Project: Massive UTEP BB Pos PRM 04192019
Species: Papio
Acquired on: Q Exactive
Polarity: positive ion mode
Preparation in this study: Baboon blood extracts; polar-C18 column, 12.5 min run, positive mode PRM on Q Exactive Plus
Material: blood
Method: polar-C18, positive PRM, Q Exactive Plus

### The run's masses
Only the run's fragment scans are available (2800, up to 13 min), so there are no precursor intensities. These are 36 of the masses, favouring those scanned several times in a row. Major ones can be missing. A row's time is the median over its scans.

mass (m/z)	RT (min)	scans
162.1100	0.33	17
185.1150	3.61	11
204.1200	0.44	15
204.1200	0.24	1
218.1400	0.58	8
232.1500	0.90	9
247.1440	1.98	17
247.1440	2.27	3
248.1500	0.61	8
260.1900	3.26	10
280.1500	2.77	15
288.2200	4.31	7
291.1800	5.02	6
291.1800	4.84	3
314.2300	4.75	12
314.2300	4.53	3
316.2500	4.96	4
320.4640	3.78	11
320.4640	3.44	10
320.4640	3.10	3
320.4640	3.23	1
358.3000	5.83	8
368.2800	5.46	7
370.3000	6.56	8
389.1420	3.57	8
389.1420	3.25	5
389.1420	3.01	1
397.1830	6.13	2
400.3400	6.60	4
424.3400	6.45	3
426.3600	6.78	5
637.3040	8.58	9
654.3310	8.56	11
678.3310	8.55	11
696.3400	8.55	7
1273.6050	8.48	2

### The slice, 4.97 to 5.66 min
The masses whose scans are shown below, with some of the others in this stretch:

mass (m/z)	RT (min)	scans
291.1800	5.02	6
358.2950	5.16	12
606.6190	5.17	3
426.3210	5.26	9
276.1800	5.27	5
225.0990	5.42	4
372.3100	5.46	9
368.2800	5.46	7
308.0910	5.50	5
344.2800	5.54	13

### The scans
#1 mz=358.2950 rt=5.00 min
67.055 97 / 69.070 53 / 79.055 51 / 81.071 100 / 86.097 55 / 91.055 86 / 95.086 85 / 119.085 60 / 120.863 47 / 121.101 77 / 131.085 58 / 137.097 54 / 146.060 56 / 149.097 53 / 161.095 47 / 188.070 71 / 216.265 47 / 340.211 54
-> Best ion formula, uncertain: C20H40NO4+. (p = 0.64).
Assigned peaks: 67.055 = C5H7+; 69.070 = C5H9+; 79.055 = C6H7+; 81.071 = C6H9+; 86.097 = C5H12N+; 91.055 = C7H7+; 95.086 = C7H11+; 119.085 = C9H11+; 121.101 = C9H13+; 131.085 = C10H11+; 137.097 = C9H13O+; 149.097 = C10H13O+; 161.095 = C11H13O+

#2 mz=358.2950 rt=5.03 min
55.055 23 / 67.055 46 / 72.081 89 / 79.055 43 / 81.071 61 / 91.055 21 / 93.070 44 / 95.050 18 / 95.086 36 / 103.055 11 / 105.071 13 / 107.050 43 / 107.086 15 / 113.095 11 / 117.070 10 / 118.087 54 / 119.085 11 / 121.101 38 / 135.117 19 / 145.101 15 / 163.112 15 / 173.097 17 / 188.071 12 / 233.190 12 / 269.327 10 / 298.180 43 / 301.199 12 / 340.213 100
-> Best ion formula, uncertain: C20H40NO4+. This scan alone may not settle the call. (p = 0.78).
Assigned peaks: 55.055 = C4H7+; 67.055 = C5H7+; 79.055 = C6H7+; 81.071 = C6H9+; 91.055 = C7H7+; 93.070 = C7H9+; 95.050 = C6H7O+; 95.086 = C7H11+; 103.055 = C8H7+; 105.071 = C8H9+; 107.050 = C7H7O+; 107.086 = C8H11+; 113.095 = C7H13O+; 117.070 = C9H9+; 119.085 = C9H11+; 121.101 = C9H13+; 135.117 = C10H15+; 145.101 = C11H13+; 163.112 = C11H15O+; 173.097 = C12H13O+

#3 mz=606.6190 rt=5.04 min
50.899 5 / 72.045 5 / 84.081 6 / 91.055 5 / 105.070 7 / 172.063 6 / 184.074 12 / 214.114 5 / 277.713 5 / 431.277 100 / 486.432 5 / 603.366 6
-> Best ion formula, uncertain: C40H80NO2+. Some main peaks are unassigned, so the spectrum may be mixed.

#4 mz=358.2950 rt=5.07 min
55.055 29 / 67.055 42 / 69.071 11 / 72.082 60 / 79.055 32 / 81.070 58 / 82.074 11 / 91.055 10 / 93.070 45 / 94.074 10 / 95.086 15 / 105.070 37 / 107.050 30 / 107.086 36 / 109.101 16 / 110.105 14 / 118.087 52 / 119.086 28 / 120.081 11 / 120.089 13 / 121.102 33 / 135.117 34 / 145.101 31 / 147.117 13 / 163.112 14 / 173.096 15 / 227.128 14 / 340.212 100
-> Best ion formula, uncertain: C20H40NO4+. This scan alone may not settle the call. (p = 0.86).
Assigned peaks: 55.055 = C4H7+; 67.055 = C5H7+; 69.071 = C5H9+; 72.082 = C4H10N+; 79.055 = C6H7+; 81.070 = C6H9+; 91.055 = C7H7+; 93.070 = C7H9+; 95.086 = C7H11+; 105.070 = C8H9+; 107.050 = C7H7O+; 107.086 = C8H11+; 109.101 = C8H13+; 118.087 = C5H12NO2+; 119.086 = C9H11+; 120.081 = C8H10N+; 121.102 = C9H13+; 135.117 = C10H15+; 145.101 = C11H13+; 147.117 = C11H15+; 163.112 = C11H15O+; 173.096 = C12H13O+

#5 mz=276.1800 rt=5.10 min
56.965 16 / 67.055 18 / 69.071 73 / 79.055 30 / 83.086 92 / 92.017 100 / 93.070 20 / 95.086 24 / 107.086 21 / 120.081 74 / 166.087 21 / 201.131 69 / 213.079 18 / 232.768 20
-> Ion formula C13H26NO5+; adduct and structure open. This scan alone may not settle the call. (p = 0.98).
Assigned peaks: 67.055 = C5H7+; 69.071 = C5H9+; 79.055 = C6H7+; 83.086 = C6H11+; 93.070 = C7H9+; 95.086 = C7H11+; 107.086 = C8H11+

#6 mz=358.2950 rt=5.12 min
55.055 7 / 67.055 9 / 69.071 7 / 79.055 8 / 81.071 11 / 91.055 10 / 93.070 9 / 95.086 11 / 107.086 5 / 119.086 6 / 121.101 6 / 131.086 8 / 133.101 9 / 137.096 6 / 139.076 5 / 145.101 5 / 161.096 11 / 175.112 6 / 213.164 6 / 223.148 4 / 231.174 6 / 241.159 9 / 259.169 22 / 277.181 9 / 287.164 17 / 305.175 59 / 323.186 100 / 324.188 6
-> Best ion formula, uncertain: C20H40NO4+. This scan alone may not settle the call. Some main peaks are unassigned, so the spectrum may be mixed.

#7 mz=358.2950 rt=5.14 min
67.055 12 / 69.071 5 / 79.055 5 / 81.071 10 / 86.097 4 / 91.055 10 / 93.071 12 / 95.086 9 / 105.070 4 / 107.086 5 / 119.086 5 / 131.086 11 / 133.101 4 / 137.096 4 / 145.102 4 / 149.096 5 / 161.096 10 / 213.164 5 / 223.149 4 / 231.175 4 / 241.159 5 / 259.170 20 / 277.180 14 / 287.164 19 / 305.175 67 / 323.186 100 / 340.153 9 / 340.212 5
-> Best ion formula, uncertain: C20H40NO4+. This scan alone may not settle the call. Some main peaks are unassigned, so the spectrum may be mixed.

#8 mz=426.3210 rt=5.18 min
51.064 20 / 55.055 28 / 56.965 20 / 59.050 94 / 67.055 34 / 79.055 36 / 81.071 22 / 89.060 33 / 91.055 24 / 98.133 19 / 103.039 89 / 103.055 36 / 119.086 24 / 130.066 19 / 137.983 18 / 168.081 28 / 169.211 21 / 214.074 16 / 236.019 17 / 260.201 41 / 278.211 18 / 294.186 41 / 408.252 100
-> Ion formula C24H44NO5+; adduct and structure open. (p = 0.98). Likely class: Steroids and steroid derivatives. This scan alone may not settle the call.
Assigned peaks: 55.055 = C4H7+; 59.050 = C3H7O+; 67.055 = C5H7+; 79.055 = C6H7+; 81.071 = C6H9+; 91.055 = C7H7+; 103.039 = C4H7O3+; 103.055 = C8H7+; 119.086 = C9H11+; 168.081 = C12H10N+; 278.211 = C17H28NO2+

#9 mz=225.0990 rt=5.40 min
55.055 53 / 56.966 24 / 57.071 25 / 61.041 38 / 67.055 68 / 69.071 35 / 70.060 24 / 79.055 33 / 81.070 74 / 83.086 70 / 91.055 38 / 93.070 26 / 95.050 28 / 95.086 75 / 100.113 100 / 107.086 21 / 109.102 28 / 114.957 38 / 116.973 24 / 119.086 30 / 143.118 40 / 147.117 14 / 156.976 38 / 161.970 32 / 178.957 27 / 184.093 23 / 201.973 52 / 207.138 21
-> Low-mass fragments fit 119.086 C9H11+, 109.102 C8H13+, 107.086 C8H11+, 100.113 C6H14N+, 95.086 C7H11+, 93.070 C7H9+, 91.055 C7H7+, 83.086 C6H11+, 81.070 C6H9+, 79.055 C6H7+, 69.071 C5H9+, 67.055 C5H7+, 57.071 C4H9+, 55.055 C4H7+. Often a marker: 91.055 (benzyl or tropylium); isomers are possible.

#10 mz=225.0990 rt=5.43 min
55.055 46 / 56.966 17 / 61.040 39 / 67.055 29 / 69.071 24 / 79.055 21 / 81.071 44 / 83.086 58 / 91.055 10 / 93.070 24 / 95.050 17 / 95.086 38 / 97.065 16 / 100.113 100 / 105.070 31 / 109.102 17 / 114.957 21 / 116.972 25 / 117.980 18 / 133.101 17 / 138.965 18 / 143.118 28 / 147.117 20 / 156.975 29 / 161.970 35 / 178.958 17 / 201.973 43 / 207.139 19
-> Low-mass fragments fit 133.101 C10H13+, 109.102 C8H13+, 105.070 C8H9+, 100.113 C6H14N+, 95.086 C7H11+, 93.070 C7H9+, 91.055 C7H7+, 83.086 C6H11+, 81.071 C6H9+, 79.055 C6H7+, 69.071 C5H9+, 67.055 C5H7+, 55.055 C4H7+.

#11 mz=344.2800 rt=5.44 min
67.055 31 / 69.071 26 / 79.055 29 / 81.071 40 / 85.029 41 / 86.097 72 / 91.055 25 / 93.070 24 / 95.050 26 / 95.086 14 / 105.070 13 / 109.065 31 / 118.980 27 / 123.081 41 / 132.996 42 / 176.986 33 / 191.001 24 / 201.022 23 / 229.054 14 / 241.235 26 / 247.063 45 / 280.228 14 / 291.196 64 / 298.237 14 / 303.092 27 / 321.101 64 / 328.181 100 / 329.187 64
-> Best ion formula, uncertain: C19H38NO4+.

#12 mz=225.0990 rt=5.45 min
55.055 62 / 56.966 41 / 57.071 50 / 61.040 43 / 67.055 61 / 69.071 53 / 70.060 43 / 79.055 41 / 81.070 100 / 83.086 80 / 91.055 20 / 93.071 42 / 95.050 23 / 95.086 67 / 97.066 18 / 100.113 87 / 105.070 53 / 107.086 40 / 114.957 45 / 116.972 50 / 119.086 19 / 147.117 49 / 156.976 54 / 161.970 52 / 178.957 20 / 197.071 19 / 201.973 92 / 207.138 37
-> Low-mass fragments fit 119.086 C9H11+, 107.086 C8H11+, 105.070 C8H9+, 100.113 C6H14N+, 95.086 C7H11+, 93.071 C7H9+, 91.055 C7H7+, 83.086 C6H11+, 81.070 C6H9+, 79.055 C6H7+, 69.071 C5H9+, 67.055 C5H7+, 57.071 C4H9+, 55.055 C4H7+. Often a marker: 91.055 (benzyl or tropylium); isomers are possible.

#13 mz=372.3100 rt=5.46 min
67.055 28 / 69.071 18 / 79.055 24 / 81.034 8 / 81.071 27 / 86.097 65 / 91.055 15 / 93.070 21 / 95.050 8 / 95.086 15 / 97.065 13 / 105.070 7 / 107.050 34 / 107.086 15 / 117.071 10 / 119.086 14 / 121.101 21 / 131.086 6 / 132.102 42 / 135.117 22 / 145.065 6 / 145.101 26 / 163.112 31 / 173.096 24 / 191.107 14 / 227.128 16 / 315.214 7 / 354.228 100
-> Best ion formula, uncertain: C21H42NO4+. This scan alone may not settle the call. (p = 0.85).
Assigned peaks: 67.055 = C5H7+; 69.071 = C5H9+; 79.055 = C6H7+; 81.034 = C5H5O+; 81.071 = C6H9+; 86.097 = C5H12N+; 91.055 = C7H7+; 93.070 = C7H9+; 95.050 = C6H7O+; 95.086 = C7H11+; 97.065 = C6H9O+; 105.070 = C8H9+; 107.050 = C7H7O+; 107.086 = C8H11+; 117.071 = C9H9+; 119.086 = C9H11+; 121.101 = C9H13+; 131.086 = C10H11+; 132.102 = C6H14NO2+; 135.117 = C10H15+; 145.065 = C10H9O+; 145.101 = C11H13+; 163.112 = C11H15O+; 173.096 = C12H13O+; 191.107 = C12H15O2+

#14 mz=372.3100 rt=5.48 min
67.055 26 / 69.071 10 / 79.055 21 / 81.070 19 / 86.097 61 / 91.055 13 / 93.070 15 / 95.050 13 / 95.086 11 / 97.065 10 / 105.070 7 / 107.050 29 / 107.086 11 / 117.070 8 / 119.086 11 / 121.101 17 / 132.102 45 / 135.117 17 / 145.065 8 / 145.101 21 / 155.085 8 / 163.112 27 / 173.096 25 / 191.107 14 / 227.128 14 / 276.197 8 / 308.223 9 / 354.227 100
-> Best ion formula, uncertain: C21H42NO4+. This scan alone may not settle the call. (p = 0.83).
Assigned peaks: 67.055 = C5H7+; 69.071 = C5H9+; 79.055 = C6H7+; 81.070 = C6H9+; 86.097 = C5H12N+; 91.055 = C7H7+; 93.070 = C7H9+; 95.050 = C6H7O+; 95.086 = C7H11+; 97.065 = C6H9O+; 105.070 = C8H9+; 107.050 = C7H7O+; 107.086 = C8H11+; 117.070 = C9H9+; 119.086 = C9H11+; 121.101 = C9H13+; 132.102 = C6H14NO2+; 135.117 = C10H15+; 145.065 = C10H9O+; 145.101 = C11H13+; 155.085 = C12H11+; 163.112 = C11H15O+; 173.096 = C12H13O+; 191.107 = C12H15O2+

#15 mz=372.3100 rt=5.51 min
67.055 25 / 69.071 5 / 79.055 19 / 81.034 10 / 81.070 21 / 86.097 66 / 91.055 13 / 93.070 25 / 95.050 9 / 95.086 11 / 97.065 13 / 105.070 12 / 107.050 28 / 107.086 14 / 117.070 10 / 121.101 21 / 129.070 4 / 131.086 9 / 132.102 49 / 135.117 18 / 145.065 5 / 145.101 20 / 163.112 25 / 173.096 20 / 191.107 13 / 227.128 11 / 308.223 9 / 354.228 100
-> Best ion formula, uncertain: C21H42NO4+. This scan alone may not settle the call. (p = 0.83).
Assigned peaks: 67.055 = C5H7+; 69.071 = C5H9+; 79.055 = C6H7+; 81.034 = C5H5O+; 81.070 = C6H9+; 86.097 = C5H12N+; 91.055 = C7H7+; 93.070 = C7H9+; 95.050 = C6H7O+; 95.086 = C7H11+; 97.065 = C6H9O+; 105.070 = C8H9+; 107.050 = C7H7O+; 107.086 = C8H11+; 117.070 = C9H9+; 121.101 = C9H13+; 129.070 = C10H9+; 131.086 = C10H11+; 132.102 = C6H14NO2+; 135.117 = C10H15+; 145.065 = C10H9O+; 145.101 = C11H13+; 163.112 = C11H15O+; 173.096 = C12H13O+; 191.107 = C12H15O2+

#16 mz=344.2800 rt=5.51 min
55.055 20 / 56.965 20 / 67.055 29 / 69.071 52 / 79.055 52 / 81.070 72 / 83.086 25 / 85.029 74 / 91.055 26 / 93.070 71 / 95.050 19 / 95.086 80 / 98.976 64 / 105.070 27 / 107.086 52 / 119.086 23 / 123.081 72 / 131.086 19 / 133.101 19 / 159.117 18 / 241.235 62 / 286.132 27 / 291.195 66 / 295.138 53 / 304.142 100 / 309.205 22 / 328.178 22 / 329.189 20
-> Ion formula C19H38NO4+; adduct and structure open. (p = 0.99).
Assigned peaks: 55.055 = C4H7+; 67.055 = C5H7+; 69.071 = C5H9+; 79.055 = C6H7+; 81.070 = C6H9+; 83.086 = C6H11+; 85.029 = C4H5O2+; 91.055 = C7H7+; 93.070 = C7H9+; 95.050 = C6H7O+; 95.086 = C7H11+; 105.070 = C8H9+; 107.086 = C8H11+; 119.086 = C9H11+; 123.081 = C8H11O+; 131.086 = C10H11+; 133.101 = C10H13+; 159.117 = C12H15+

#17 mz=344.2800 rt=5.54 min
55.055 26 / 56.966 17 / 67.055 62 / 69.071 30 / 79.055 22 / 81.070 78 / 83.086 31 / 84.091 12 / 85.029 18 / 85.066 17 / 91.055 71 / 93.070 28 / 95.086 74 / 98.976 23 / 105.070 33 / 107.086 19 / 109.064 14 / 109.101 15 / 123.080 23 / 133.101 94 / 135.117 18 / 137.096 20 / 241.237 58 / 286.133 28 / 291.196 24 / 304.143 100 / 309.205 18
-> Ion formula C19H38NO4+; adduct and structure open. (p = 0.94).
Assigned peaks: 55.055 = C4H7+; 67.055 = C5H7+; 69.071 = C5H9+; 79.055 = C6H7+; 81.070 = C6H9+; 83.086 = C6H11+; 85.029 = C4H5O2+; 85.066 = C5H9O+; 91.055 = C7H7+; 93.070 = C7H9+; 95.086 = C7H11+; 105.070 = C8H9+; 107.086 = C8H11+; 109.064 = C7H9O+; 109.101 = C8H13+; 123.080 = C8H11O+; 133.101 = C10H13+; 135.117 = C10H15+; 137.096 = C9H13O+

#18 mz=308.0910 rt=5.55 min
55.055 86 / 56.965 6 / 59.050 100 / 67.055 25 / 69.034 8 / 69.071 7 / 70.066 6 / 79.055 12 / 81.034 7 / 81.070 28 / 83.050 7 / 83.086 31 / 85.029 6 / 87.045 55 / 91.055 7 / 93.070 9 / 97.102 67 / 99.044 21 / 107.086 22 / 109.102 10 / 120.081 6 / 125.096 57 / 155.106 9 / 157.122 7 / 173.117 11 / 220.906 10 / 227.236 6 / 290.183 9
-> Tentative formulas, best first: C18H14NO4+ 0.56; C10H18N3O6S+ 0.13. If C18H14NO4+: assigned product ions: 99.044 C5H7O2+, 91.055 C7H7+, 87.045 C4H7O2+, 85.029 C4H5O2+, 83.050 C5H7O+, 81.034 C5H5O+, 79.055 C6H7+, 69.034 C4H5O+, 67.055 C5H7+, 55.055 C4H7+.

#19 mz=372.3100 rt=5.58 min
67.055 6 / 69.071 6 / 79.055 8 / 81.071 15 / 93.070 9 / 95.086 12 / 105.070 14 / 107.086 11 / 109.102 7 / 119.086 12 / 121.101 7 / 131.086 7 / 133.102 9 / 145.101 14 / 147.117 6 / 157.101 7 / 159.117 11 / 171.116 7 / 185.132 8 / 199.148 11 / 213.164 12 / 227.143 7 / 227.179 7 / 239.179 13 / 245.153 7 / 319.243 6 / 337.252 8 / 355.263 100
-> Best ion formula, uncertain: C21H42NO4+. This scan alone may not settle the call. Some main peaks are unassigned, so the spectrum may be mixed.

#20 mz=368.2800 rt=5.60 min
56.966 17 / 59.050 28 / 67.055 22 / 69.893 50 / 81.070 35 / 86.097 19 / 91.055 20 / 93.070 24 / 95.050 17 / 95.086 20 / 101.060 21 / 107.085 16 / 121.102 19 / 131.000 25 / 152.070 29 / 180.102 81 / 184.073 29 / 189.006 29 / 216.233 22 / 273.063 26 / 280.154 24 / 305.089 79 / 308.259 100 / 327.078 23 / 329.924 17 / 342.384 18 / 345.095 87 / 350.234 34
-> Best ion formula, uncertain: C21H38NO4+. (p = 0.64).
Assigned peaks: 59.050 = C3H7O+; 67.055 = C5H7+; 81.070 = C6H9+; 86.097 = C5H12N+; 91.055 = C7H7+; 93.070 = C7H9+; 95.050 = C6H7O+; 95.086 = C7H11+; 101.060 = C5H9O2+; 107.085 = C8H11+; 121.102 = C9H13+; 152.070 = C8H10NO2+; 180.102 = C10H14NO2+; 216.233 = C13H30NO+; 308.259 = C19H34NO2+ (loss of C2H4O2)

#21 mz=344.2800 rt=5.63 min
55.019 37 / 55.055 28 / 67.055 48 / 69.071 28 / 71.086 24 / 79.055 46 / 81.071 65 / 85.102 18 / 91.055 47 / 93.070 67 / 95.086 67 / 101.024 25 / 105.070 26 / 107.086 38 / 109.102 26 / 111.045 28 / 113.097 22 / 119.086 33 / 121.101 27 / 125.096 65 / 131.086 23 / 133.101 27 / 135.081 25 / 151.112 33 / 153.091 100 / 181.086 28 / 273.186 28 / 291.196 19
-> Best ion formula, uncertain: C19H38NO4+. (p = 0.84).
Assigned peaks: 55.019 = C3H3O+; 55.055 = C4H7+; 67.055 = C5H7+; 69.071 = C5H9+; 71.086 = C5H11+; 79.055 = C6H7+; 81.071 = C6H9+; 85.102 = C6H13+; 91.055 = C7H7+; 93.070 = C7H9+; 95.086 = C7H11+; 101.024 = C4H5O3+; 105.070 = C8H9+; 107.086 = C8H11+; 109.102 = C8H13+; 111.045 = C6H7O2+; 113.097 = C7H13O+; 119.086 = C9H11+; 121.101 = C9H13+; 125.096 = C8H13O+; 131.086 = C10H11+; 133.101 = C10H13+; 135.081 = C9H11O+; 151.112 = C10H15O+; 153.091 = C9H13O2+; 181.086 = C10H13O3+

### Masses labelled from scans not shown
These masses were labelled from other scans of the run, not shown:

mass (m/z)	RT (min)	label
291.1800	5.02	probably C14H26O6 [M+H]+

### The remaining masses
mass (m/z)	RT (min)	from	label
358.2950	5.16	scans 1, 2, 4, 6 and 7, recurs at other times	tentatively C20H40NO4+ (perhaps background, or a peak's tail)
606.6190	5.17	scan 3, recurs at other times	tentatively C40H80NO2+ (the spectrum may be mixed) (perhaps background, or a peak's tail)
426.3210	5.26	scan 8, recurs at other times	probably C24H44NO5+ (perhaps background, or a peak's tail)
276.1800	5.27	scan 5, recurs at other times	probably C13H26NO5+ (perhaps background, or a peak's tail)
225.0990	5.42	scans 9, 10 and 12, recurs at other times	not assigned (perhaps background, or a peak's tail)
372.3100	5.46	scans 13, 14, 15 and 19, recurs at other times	tentatively C21H42NO4+ (perhaps background, or a peak's tail)
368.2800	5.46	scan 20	tentatively C21H38NO4+
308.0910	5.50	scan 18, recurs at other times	not assigned (perhaps background, or a peak's tail)
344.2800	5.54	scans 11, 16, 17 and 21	tentatively C19H38NO4+